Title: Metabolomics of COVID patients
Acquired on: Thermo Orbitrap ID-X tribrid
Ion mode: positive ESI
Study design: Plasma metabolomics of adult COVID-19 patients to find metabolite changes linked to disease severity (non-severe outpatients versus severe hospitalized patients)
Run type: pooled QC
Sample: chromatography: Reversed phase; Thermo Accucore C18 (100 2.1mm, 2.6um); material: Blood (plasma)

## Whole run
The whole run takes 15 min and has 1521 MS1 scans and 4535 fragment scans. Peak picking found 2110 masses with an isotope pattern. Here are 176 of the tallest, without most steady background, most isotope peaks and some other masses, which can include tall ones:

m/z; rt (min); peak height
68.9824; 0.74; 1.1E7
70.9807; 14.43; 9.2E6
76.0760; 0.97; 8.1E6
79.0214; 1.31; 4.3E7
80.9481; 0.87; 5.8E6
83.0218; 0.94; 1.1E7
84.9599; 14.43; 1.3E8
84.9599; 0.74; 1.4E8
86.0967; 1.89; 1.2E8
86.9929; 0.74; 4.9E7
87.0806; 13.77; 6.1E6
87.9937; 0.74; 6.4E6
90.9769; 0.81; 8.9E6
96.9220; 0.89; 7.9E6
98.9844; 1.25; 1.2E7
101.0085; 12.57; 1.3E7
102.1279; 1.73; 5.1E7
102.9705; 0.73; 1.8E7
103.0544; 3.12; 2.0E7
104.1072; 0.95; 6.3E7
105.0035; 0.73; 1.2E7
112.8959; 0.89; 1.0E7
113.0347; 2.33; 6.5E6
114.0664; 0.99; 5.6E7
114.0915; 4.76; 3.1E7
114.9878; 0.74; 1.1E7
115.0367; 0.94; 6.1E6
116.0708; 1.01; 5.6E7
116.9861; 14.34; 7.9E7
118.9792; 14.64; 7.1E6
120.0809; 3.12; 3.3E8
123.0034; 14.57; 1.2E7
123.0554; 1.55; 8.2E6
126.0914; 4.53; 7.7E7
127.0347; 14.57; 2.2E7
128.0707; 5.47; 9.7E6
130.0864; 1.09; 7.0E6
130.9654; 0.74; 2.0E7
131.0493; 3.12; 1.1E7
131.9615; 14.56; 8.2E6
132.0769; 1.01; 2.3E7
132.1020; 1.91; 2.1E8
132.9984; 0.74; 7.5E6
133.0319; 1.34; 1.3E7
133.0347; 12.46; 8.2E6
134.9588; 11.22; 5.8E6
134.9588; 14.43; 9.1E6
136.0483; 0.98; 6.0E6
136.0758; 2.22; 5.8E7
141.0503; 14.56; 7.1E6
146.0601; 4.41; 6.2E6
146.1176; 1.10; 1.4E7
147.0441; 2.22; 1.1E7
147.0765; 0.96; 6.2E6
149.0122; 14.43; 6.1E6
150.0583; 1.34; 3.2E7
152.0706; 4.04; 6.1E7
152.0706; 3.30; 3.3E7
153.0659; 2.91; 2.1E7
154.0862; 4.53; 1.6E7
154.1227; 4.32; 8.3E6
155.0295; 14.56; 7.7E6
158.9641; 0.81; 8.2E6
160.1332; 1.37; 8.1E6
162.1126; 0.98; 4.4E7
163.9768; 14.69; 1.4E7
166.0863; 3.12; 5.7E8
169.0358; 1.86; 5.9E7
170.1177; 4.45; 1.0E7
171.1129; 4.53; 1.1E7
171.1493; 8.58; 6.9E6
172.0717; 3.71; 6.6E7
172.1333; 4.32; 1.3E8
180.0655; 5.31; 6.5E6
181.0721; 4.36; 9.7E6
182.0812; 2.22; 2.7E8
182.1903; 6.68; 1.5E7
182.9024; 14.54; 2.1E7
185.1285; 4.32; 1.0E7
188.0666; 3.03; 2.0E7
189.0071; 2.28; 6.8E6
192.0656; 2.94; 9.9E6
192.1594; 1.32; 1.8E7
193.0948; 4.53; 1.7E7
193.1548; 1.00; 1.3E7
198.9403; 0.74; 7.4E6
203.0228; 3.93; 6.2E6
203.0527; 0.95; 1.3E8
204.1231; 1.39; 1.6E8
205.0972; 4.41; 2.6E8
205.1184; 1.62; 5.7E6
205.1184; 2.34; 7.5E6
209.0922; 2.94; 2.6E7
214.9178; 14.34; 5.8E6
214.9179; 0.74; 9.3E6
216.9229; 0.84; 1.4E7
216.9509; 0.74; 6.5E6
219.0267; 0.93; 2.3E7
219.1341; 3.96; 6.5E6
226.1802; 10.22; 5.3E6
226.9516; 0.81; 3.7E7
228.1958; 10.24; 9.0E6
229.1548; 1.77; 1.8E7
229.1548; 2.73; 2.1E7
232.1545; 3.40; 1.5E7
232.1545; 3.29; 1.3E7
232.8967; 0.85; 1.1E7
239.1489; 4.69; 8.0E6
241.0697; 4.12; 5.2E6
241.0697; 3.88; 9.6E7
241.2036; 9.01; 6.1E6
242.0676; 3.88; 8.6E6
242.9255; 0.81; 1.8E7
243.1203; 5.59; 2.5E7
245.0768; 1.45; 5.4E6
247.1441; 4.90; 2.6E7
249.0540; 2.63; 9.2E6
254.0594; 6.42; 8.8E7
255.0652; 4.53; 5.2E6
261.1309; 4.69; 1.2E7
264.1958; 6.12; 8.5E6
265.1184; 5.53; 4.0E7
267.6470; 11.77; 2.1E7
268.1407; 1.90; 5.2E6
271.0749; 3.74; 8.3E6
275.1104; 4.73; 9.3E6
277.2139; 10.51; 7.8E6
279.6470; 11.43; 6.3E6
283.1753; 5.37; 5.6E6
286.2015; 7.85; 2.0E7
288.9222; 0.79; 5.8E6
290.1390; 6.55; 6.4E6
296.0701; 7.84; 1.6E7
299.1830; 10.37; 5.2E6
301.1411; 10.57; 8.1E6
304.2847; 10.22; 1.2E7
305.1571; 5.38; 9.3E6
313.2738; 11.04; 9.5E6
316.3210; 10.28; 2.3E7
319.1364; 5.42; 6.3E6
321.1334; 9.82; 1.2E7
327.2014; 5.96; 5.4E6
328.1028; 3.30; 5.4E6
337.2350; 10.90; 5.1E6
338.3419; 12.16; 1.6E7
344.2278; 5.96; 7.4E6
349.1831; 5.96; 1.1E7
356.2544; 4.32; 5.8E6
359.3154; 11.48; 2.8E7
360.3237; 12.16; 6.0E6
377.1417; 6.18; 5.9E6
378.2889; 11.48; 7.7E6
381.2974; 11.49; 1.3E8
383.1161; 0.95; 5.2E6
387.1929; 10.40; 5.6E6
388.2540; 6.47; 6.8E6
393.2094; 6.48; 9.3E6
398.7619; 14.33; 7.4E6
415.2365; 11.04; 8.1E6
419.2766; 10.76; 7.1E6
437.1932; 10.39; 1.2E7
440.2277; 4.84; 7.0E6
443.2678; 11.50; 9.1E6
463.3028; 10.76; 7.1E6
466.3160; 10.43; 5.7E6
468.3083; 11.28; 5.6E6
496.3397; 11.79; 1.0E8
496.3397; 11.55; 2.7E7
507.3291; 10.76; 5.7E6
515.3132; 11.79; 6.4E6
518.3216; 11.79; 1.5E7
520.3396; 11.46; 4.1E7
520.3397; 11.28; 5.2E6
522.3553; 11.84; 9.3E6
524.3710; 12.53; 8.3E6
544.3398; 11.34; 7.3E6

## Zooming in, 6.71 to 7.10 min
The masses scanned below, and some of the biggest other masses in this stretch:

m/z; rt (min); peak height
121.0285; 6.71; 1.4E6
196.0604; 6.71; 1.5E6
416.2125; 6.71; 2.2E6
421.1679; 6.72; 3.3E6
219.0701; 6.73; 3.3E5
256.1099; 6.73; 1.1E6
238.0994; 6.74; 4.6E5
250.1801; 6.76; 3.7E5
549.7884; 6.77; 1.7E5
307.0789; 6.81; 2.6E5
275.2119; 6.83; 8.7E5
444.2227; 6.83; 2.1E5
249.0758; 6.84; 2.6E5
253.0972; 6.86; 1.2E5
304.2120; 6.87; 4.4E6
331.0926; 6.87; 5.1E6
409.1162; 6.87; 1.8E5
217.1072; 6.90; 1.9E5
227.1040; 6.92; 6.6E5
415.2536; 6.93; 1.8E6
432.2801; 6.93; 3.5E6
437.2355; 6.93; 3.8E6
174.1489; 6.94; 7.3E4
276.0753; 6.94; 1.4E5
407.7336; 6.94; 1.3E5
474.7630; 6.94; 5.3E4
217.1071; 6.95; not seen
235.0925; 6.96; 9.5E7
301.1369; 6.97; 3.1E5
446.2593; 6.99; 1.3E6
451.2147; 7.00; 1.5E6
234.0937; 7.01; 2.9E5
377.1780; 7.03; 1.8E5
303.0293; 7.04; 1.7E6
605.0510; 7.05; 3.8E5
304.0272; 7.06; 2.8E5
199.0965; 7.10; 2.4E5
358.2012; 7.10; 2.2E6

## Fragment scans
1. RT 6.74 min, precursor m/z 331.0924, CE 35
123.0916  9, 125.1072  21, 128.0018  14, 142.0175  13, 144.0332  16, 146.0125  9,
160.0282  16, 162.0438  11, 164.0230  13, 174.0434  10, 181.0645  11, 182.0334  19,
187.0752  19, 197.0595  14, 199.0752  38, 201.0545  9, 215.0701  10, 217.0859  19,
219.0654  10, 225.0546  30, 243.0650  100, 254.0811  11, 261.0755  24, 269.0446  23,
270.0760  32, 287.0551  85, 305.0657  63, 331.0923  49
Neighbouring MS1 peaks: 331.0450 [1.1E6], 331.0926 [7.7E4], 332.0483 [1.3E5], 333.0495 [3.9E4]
Probably not a sample metabolite as such: calcium adduct ion, CaC10H19N4O6+. Confidence 0.62. The spectrum may be mixed.

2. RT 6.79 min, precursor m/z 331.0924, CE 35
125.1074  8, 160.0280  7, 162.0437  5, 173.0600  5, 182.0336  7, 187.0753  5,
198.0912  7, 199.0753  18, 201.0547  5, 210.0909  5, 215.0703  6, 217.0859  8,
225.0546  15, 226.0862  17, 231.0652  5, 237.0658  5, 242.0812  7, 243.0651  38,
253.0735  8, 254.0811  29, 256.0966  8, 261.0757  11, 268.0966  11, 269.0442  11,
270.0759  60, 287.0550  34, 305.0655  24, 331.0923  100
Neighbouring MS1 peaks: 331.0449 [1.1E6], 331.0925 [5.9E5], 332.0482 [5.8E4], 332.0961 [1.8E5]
Probably not a sample metabolite as such: calcium adduct ion, CaC10H19N4O6+. Confidence 0.62. The spectrum may be mixed.

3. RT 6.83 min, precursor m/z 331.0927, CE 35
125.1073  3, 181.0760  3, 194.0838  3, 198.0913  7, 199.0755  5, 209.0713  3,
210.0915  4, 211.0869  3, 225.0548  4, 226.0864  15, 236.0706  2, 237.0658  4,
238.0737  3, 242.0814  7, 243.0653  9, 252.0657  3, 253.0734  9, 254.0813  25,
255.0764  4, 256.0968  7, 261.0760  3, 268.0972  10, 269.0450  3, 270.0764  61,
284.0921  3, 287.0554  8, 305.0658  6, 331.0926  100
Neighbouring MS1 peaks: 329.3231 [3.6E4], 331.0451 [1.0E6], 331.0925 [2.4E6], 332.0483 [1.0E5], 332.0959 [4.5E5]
Likely COC(=O)c1c(C)nc(C)c(C(=O)O)c1-c1ccccc1[N+](=O)[O-] (C16H14N2O6, [M+H]+). Confidence 0.70.
Candidates for C16H14N2O6 [M+H]+, with the chance of each: COC(=O)c1c(C)nc(C)c(C(=O)O)c1-c1ccccc1[N+](=O)[O-] 0.70; none of these 0.30
Peak formulas, by exact mass: m/z 331.0926 C16H15N2O6+ (precursor); m/z 287.0554 C15H11O6+; m/z 270.0764 C15H12NO4+; m/z 269.0450 C15H9O5+; m/z 261.0760 C14H13O5+; m/z 256.0968 C15H14NO3+; m/z 255.0764 C14H11N2O3+; m/z 254.0813 C15H12NO3+; m/z 253.0734 C15H11NO3+•; m/z 252.0657 C15H10NO3+; m/z 243.0653 C14H11O4+; m/z 242.0814 C14H12NO3+; m/z 237.0658 C14H9N2O2+; m/z 236.0706 C15H10NO2+; m/z 226.0864 C14H12NO2+; m/z 225.0548 C14H9O3+; m/z 211.0869 C13H11N2O+; m/z 210.0915 C14H12NO+; m/z 209.0713 C13H9N2O+; m/z 199.0755 C13H11O2+; m/z 198.0913 C13H12NO+; m/z 181.0760 C12H9N2+

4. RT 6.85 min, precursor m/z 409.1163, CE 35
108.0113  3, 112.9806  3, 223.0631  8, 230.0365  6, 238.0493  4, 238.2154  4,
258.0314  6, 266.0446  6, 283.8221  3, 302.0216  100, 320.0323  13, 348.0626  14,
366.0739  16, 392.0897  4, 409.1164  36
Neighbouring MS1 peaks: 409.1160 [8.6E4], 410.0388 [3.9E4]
C19H22ClN2O6+; most likely C19H21ClN2O6 as [M+H]+. No structure assigned. Some main peaks are unassigned, so the spectrum may be mixed.

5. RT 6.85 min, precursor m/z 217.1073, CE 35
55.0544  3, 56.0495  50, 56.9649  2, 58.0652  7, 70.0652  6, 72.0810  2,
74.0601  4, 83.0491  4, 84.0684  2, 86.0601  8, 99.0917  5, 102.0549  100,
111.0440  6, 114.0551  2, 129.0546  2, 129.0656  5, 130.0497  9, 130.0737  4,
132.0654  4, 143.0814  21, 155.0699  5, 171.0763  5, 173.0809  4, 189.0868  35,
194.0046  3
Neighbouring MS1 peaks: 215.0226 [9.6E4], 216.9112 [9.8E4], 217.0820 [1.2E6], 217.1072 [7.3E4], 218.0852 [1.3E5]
Tentative composition C10H17O5+. This spectrum alone may not be enough to confirm it. Some main peaks are unassigned, so the spectrum may be mixed. The spectrum may be mixed.

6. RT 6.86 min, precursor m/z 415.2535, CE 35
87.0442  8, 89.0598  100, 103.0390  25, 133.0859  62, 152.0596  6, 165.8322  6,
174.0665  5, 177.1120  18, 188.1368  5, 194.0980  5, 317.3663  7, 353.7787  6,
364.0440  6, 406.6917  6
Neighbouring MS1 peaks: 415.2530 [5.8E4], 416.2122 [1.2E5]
Likely Nonaethylene glycol, OCCOCCOCCOCCOCCOCCOCCOCCOCCO (C18H38O10, [M+H]+). Confidence 0.79. Class: Organooxygen compounds.
Candidates for C18H38O10 [M+H]+, with the chance of each: Nonaethylene glycol, OCCOCCOCCOCCOCCOCCOCCOCCOCCO 0.79; none of these 0.21
Peak formulas, by exact mass: m/z 177.1120 C8H17O4+ (piece *CCOCCOCCOCCO); m/z 133.0859 C6H13O3+ (piece *CCOCCOCCO); m/z 103.0390 C4H7O3+; m/z 89.0598 C4H9O2+ (piece *CCOCCO); m/z 87.0442 C4H7O2+

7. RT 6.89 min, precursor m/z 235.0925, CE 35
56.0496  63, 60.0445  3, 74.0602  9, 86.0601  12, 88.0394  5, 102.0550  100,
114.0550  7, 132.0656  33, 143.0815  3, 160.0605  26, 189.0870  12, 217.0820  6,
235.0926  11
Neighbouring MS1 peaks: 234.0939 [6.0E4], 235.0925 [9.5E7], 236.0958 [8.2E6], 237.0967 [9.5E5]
Likely Ethylenediaminetriacetic acid, O=C(O)CNCCN(CC(=O)O)CC(=O)O (C8H14N2O6, [M+H]+). Confidence 0.71. Class: Carboxylic acids and derivatives.
Candidates for C8H14N2O6 [M+H]+, with the chance of each: Ethylenediaminetriacetic acid, O=C(O)CNCCN(CC(=O)O)CC(=O)O 0.71; none of these 0.29
Peak formulas, by exact mass: m/z 235.0926 C8H15N2O6+ (precursor); m/z 217.0820 C8H13N2O5+; m/z 189.0870 C7H13N2O4+; m/z 160.0605 C6H10NO4+ (piece *CCN(CC(=O)O)CC(=O)O); m/z 132.0656 C5H10NO3+; m/z 114.0550 C5H8NO2+; m/z 102.0550 C4H8NO2+ (piece *CCNCC(=O)O); m/z 88.0394 C3H6NO2+; m/z 86.0601 C4H8NO+; m/z 74.0602 C3H8NO+; m/z 56.0496 C3H6N+

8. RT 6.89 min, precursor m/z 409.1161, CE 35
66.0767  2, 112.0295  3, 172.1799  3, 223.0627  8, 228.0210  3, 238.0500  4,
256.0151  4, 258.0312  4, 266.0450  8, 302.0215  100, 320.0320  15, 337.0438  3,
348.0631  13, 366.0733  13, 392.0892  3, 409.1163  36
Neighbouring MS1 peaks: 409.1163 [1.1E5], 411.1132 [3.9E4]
C19H22ClN2O6+; most likely C19H21ClN2O6 as [M+H]+. No structure assigned. Some main peaks are unassigned, so the spectrum may be mixed.

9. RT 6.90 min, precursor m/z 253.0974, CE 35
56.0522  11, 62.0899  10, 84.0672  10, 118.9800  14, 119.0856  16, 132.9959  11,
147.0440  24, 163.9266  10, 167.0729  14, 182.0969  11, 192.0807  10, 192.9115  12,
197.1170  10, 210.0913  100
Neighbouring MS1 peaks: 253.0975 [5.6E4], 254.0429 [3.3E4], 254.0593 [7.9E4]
C15H13N2O2+; most likely C15H12N2O2 as [M+H]+. No structure assigned. Confidence 0.80.
Candidates for C15H12N2O2 [M+H]+, with the chance of each: Carbamazepine-10,11-epoxide, NC(=O)N1c2ccccc2C2OC2c2ccccc21 0.14; 2-Hydroxycarbamazepine, NC(=O)N1c2ccccc2C=Cc2cc(O)ccc21 0.09; 3-Hydroxycarbamazepine, NC(=O)N1c2ccccc2C=Cc2ccc(O)cc21 0.06; none of these 0.71
Peak formulas, by exact mass: m/z 210.0913 C14H12NO+; m/z 192.0807 C14H10N+; m/z 182.0969 C13H12N+; m/z 167.0729 C12H9N+•; m/z 147.0440 C9H7O2+

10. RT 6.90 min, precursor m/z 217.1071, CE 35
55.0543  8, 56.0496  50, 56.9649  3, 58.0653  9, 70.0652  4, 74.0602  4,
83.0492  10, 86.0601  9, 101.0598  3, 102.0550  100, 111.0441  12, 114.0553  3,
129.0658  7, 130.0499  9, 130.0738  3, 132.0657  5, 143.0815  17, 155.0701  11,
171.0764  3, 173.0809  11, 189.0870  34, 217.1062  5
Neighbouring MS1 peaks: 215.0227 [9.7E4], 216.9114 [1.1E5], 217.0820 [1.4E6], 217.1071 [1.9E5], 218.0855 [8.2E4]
Tentative composition C10H17O5+. This spectrum alone may not be enough to confirm it. Some main peaks are unassigned, so the spectrum may be mixed. The spectrum may be mixed.

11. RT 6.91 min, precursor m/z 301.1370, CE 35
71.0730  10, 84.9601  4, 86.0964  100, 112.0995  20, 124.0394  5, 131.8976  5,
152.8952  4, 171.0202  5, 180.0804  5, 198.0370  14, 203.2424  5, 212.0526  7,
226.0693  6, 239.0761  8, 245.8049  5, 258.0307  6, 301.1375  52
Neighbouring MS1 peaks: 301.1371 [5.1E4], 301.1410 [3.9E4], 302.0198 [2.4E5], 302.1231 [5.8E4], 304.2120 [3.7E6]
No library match. No formula scored well. Small ions: 86.0964 C5H12N+.

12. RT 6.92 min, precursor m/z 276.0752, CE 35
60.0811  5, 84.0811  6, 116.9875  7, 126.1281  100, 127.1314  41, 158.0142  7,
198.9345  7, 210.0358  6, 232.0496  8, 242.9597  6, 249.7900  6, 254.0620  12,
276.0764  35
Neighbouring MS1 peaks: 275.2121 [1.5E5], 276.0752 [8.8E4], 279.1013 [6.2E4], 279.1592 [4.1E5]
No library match. No formula scored well. Small ions: 84.0811 C5H10N+, 60.0811 C3H10N+.

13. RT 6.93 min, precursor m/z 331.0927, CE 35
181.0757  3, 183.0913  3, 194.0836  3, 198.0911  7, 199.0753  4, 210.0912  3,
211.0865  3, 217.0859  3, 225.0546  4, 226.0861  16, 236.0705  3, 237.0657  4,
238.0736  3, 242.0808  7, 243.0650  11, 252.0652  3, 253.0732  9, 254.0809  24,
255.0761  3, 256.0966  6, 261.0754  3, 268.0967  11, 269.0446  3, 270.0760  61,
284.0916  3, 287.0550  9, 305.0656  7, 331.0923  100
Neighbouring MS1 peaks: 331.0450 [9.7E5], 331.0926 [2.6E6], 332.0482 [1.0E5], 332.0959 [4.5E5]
Likely COC(=O)c1c(C)nc(C)c(C(=O)O)c1-c1ccccc1[N+](=O)[O-] (C16H14N2O6, [M+H]+). Confidence 0.70.
Candidates for C16H14N2O6 [M+H]+, with the chance of each: COC(=O)c1c(C)nc(C)c(C(=O)O)c1-c1ccccc1[N+](=O)[O-] 0.70; none of these 0.30
Peak formulas, by exact mass: m/z 331.0923 C16H15N2O6+ (precursor); m/z 287.0550 C15H11O6+; m/z 270.0760 C15H12NO4+; m/z 269.0446 C15H9O5+; m/z 261.0754 C14H13O5+; m/z 256.0966 C15H14NO3+; m/z 254.0809 C15H12NO3+; m/z 253.0732 C15H11NO3+•; m/z 252.0652 C15H10NO3+; m/z 243.0650 C14H11O4+; m/z 242.0808 C14H12NO3+; m/z 237.0657 C14H9N2O2+; m/z 236.0705 C15H10NO2+; m/z 226.0861 C14H12NO2+; m/z 225.0546 C14H9O3+; m/z 217.0859 C13H13O3+; m/z 211.0865 C13H11N2O+; m/z 210.0912 C14H12NO+; m/z 199.0753 C13H11O2+; m/z 198.0911 C13H12NO+; m/z 183.0913 C12H11N2+; m/z 181.0757 C12H9N2+

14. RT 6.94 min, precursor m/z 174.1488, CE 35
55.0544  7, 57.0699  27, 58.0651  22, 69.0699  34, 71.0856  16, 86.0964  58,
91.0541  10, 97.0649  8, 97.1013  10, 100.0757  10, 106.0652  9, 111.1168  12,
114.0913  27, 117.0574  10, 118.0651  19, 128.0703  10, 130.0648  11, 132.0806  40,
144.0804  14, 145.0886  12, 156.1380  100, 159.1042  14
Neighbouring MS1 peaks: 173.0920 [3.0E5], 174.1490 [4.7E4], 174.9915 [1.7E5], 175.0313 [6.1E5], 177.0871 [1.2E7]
C9H20NO2+; most likely C9H19NO2 as [M+H]+. No structure assigned. Confidence 0.80. The spectrum may be mixed.
Peak formulas, by exact mass: m/z 156.1380 C9H18NO+; m/z 114.0913 C6H12NO+; m/z 111.1168 C8H15+; m/z 100.0757 C5H10NO+; m/z 97.1013 C7H13+; m/z 97.0649 C6H9O+; m/z 91.0541 C7H7+; m/z 86.0964 C5H12N+; m/z 71.0856 C5H11+; m/z 69.0699 C5H9+; m/z 58.0651 C3H8N+; m/z 57.0699 C4H9+; m/z 55.0544 C4H7+

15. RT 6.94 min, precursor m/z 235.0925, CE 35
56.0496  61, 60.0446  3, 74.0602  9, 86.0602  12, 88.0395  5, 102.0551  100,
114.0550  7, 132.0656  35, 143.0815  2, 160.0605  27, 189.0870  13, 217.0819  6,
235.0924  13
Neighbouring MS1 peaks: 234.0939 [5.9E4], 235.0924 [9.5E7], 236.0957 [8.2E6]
Likely Ethylenediaminetriacetic acid, O=C(O)CNCCN(CC(=O)O)CC(=O)O (C8H14N2O6, [M+H]+). Confidence 0.71.
Candidates for C8H14N2O6 [M+H]+, with the chance of each: Ethylenediaminetriacetic acid, O=C(O)CNCCN(CC(=O)O)CC(=O)O 0.71; none of these 0.29
Peak formulas, by exact mass: m/z 235.0924 C8H15N2O6+ (precursor); m/z 217.0819 C8H13N2O5+; m/z 189.0870 C7H13N2O4+; m/z 160.0605 C6H10NO4+ (piece *CCN(CC(=O)O)CC(=O)O); m/z 132.0656 C5H10NO3+; m/z 114.0550 C5H8NO2+; m/z 102.0551 C4H8NO2+ (piece *CCNCC(=O)O); m/z 88.0395 C3H6NO2+; m/z 86.0602 C4H8NO+; m/z 74.0602 C3H8NO+; m/z 56.0496 C3H6N+

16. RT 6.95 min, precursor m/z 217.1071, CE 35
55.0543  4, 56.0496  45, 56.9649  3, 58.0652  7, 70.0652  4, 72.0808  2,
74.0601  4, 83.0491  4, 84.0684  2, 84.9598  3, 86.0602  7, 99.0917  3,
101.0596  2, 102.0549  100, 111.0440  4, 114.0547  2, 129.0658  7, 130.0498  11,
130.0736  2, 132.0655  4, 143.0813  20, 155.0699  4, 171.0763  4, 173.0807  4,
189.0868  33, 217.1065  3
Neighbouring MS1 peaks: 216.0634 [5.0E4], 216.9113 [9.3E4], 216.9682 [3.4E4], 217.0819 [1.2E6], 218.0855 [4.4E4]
Tentative composition C10H17O5+. This spectrum alone may not be enough to confirm it. Some main peaks are unassigned, so the spectrum may be mixed.

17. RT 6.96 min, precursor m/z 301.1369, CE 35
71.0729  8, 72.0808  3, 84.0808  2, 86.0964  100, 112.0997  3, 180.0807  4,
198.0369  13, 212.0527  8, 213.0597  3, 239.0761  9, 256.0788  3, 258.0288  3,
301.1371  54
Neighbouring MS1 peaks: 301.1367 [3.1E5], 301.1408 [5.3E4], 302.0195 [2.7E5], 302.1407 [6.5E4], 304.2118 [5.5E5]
[M+H]+ of C17H20N2OS; best candidate, uncertain: Promethazine sulfoxide, CC(CN1c2ccccc2S(=O)c2ccccc21)N(C)C. Confidence 0.69.
Candidates for C17H20N2OS [M+H]+, with the chance of each: Promethazine sulfoxide, CC(CN1c2ccccc2S(=O)c2ccccc21)N(C)C 0.69; none of these 0.31
Peak formulas, by exact mass: m/z 301.1371 C17H21N2OS+ (precursor); m/z 212.0527 C13H10NS+; m/z 198.0369 C12H8NS+; m/z 180.0807 C13H10N+; m/z 86.0964 C5H12N+

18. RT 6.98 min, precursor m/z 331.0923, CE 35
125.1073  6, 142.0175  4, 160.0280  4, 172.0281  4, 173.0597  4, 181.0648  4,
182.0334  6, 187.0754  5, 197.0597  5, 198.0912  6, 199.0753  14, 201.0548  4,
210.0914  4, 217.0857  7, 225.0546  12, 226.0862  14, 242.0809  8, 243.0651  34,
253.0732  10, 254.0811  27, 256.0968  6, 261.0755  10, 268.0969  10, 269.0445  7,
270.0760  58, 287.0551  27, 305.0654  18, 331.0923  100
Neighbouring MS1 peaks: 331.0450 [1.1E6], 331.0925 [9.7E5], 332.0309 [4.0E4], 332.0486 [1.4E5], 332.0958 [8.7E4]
Probably not a sample metabolite as such: calcium adduct ion, CaC10H19N4O6+. Confidence 0.62. The spectrum may be mixed.

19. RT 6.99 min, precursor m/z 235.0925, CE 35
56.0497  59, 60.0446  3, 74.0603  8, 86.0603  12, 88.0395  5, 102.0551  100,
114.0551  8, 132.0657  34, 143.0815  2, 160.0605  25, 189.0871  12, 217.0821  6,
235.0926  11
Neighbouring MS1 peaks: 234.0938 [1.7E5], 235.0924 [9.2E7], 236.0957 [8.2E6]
Likely Ethylenediaminetriacetic acid, O=C(O)CNCCN(CC(=O)O)CC(=O)O (C8H14N2O6, [M+H]+). Confidence 0.71. Class: Carboxylic acids and derivatives.
Candidates for C8H14N2O6 [M+H]+, with the chance of each: Ethylenediaminetriacetic acid, O=C(O)CNCCN(CC(=O)O)CC(=O)O 0.71; none of these 0.29
Peak formulas, by exact mass: m/z 235.0926 C8H15N2O6+ (precursor); m/z 217.0821 C8H13N2O5+; m/z 189.0871 C7H13N2O4+; m/z 160.0605 C6H10NO4+ (piece *CCN(CC(=O)O)CC(=O)O); m/z 132.0657 C5H10NO3+; m/z 114.0551 C5H8NO2+; m/z 102.0551 C4H8NO2+ (piece *CCNCC(=O)O); m/z 88.0395 C3H6NO2+; m/z 86.0603 C4H8NO+; m/z 74.0603 C3H8NO+; m/z 56.0497 C3H6N+

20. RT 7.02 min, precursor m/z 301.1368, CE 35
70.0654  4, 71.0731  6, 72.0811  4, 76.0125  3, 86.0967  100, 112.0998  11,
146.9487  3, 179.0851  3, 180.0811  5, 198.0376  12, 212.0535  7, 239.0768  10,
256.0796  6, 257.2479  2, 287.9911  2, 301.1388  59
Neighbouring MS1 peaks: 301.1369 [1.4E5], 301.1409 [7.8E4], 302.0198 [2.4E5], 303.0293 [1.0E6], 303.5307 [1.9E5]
[M+H]+ of C17H20N2OS; best candidate, uncertain: Promethazine sulfoxide, CC(CN1c2ccccc2S(=O)c2ccccc21)N(C)C. Confidence 0.69. Class: Benzothiazines.
Candidates for C17H20N2OS [M+H]+, with the chance of each: Promethazine sulfoxide, CC(CN1c2ccccc2S(=O)c2ccccc21)N(C)C 0.69; none of these 0.31
Peak formulas, by exact mass: m/z 301.1388 C17H21N2OS+ (precursor); m/z 256.0796 C15H14NOS+; m/z 212.0535 C13H10NS+; m/z 198.0376 C12H8NS+; m/z 180.0811 C13H10N+; m/z 86.0967 C5H12N+

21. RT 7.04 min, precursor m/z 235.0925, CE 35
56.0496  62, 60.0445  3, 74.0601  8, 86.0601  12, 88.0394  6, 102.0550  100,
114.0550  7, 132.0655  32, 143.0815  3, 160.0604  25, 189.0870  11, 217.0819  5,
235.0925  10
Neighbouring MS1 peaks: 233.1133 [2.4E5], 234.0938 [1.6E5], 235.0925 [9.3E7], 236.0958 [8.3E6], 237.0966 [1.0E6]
Likely Ethylenediaminetriacetic acid, O=C(O)CNCCN(CC(=O)O)CC(=O)O (C8H14N2O6, [M+H]+). Confidence 0.71. Class: Carboxylic acids and derivatives.
Candidates for C8H14N2O6 [M+H]+, with the chance of each: Ethylenediaminetriacetic acid, O=C(O)CNCCN(CC(=O)O)CC(=O)O 0.71; none of these 0.29
Peak formulas, by exact mass: m/z 235.0925 C8H15N2O6+ (precursor); m/z 217.0819 C8H13N2O5+; m/z 189.0870 C7H13N2O4+; m/z 160.0604 C6H10NO4+ (piece *CCN(CC(=O)O)CC(=O)O); m/z 132.0655 C5H10NO3+; m/z 114.0550 C5H8NO2+; m/z 102.0550 C4H8NO2+ (piece *CCNCC(=O)O); m/z 88.0394 C3H6NO2+; m/z 86.0601 C4H8NO+; m/z 74.0601 C3H8NO+; m/z 56.0496 C3H6N+

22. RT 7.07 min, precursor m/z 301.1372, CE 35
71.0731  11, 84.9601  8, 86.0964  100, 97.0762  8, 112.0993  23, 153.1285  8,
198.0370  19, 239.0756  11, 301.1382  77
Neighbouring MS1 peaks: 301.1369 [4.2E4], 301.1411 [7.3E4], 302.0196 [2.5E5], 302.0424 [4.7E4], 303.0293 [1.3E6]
[M+H]+ of C17H20N2OS; best candidate, uncertain: Promethazine sulfoxide, CC(CN1c2ccccc2S(=O)c2ccccc21)N(C)C. Confidence 0.67. Class: Benzothiazines. The spectrum may be mixed.
Candidates for C17H20N2OS [M+H]+, with the chance of each: Promethazine sulfoxide, CC(CN1c2ccccc2S(=O)c2ccccc21)N(C)C 0.67; none of these 0.33
Peak formulas, by exact mass: m/z 301.1382 C17H21N2OS+ (precursor); m/z 239.0756 C15H13NS+•; m/z 198.0370 C12H8NS+; m/z 97.0762 C5H9N2+; m/z 86.0964 C5H12N+

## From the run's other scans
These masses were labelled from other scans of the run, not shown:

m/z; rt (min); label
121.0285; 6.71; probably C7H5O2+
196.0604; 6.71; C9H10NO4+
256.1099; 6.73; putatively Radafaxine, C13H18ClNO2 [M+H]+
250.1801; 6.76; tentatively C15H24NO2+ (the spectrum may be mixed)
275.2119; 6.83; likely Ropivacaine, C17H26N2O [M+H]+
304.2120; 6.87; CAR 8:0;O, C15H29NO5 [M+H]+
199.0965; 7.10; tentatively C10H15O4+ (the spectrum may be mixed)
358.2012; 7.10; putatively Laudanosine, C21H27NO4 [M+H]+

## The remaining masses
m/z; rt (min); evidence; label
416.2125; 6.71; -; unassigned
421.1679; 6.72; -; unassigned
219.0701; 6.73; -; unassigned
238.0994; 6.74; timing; probably [M+H-H2O]+ of the molecule that gives 256.1099 (putatively Radafaxine)
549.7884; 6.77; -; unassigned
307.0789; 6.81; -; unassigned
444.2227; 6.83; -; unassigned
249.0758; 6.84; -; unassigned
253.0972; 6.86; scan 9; probably C15H12N2O2 [M+H]+
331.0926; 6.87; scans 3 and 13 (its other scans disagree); likely COC(=O)c1c(C)nc(C)c(C(=O)O)c1-c1ccccc1[N+](=O)[O-], C16H14N2O6 [M+H]+
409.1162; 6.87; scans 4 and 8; probably C19H21ClN2O6 [M+H]+ (the spectrum may be mixed)
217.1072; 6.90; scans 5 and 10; tentatively C10H17O5+ (the spectrum may be mixed)
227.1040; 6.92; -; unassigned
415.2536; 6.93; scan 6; likely Nonaethylene glycol, C18H38O10 [M+H]+, usually a lab contaminant
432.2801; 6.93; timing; probably [M+NH4]+ of the molecule that gives 415.2536 (likely Nonaethylene glycol), usually a lab contaminant
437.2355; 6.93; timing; probably [M+Na]+ of the molecule that gives 415.2536 (likely Nonaethylene glycol), usually a lab contaminant
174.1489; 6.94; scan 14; probably C9H19NO2 [M+H]+ (the spectrum may be mixed)
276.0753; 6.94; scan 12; unassigned
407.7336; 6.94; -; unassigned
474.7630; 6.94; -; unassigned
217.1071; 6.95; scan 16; tentatively C10H17O5+ (the spectrum may be mixed) (not in the survey scan, so doubtful)
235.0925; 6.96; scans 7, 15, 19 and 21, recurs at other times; likely Ethylenediaminetriacetic acid, C8H14N2O6 [M+H]+ (perhaps background, or a peak's tail)
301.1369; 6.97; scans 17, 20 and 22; tentatively Promethazine sulfoxide, C17H20N2OS [M+H]+
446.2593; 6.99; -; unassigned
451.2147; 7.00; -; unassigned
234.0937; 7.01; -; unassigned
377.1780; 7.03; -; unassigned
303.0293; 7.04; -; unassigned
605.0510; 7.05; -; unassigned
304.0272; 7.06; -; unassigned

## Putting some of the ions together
- At 6.73 min, 2 masses probably come from one molecule, putatively Radafaxine (C13H18ClNO2): 256.1099 [M+H]+ and 238.0994 [M+H-H2O]+.
- At 6.93 min, 3 masses probably come from one molecule, likely Nonaethylene glycol (C18H38O10), usually a lab contaminant: 415.2536 [M+H]+, 437.2355 [M+Na]+ and 432.2801 [M+NH4]+.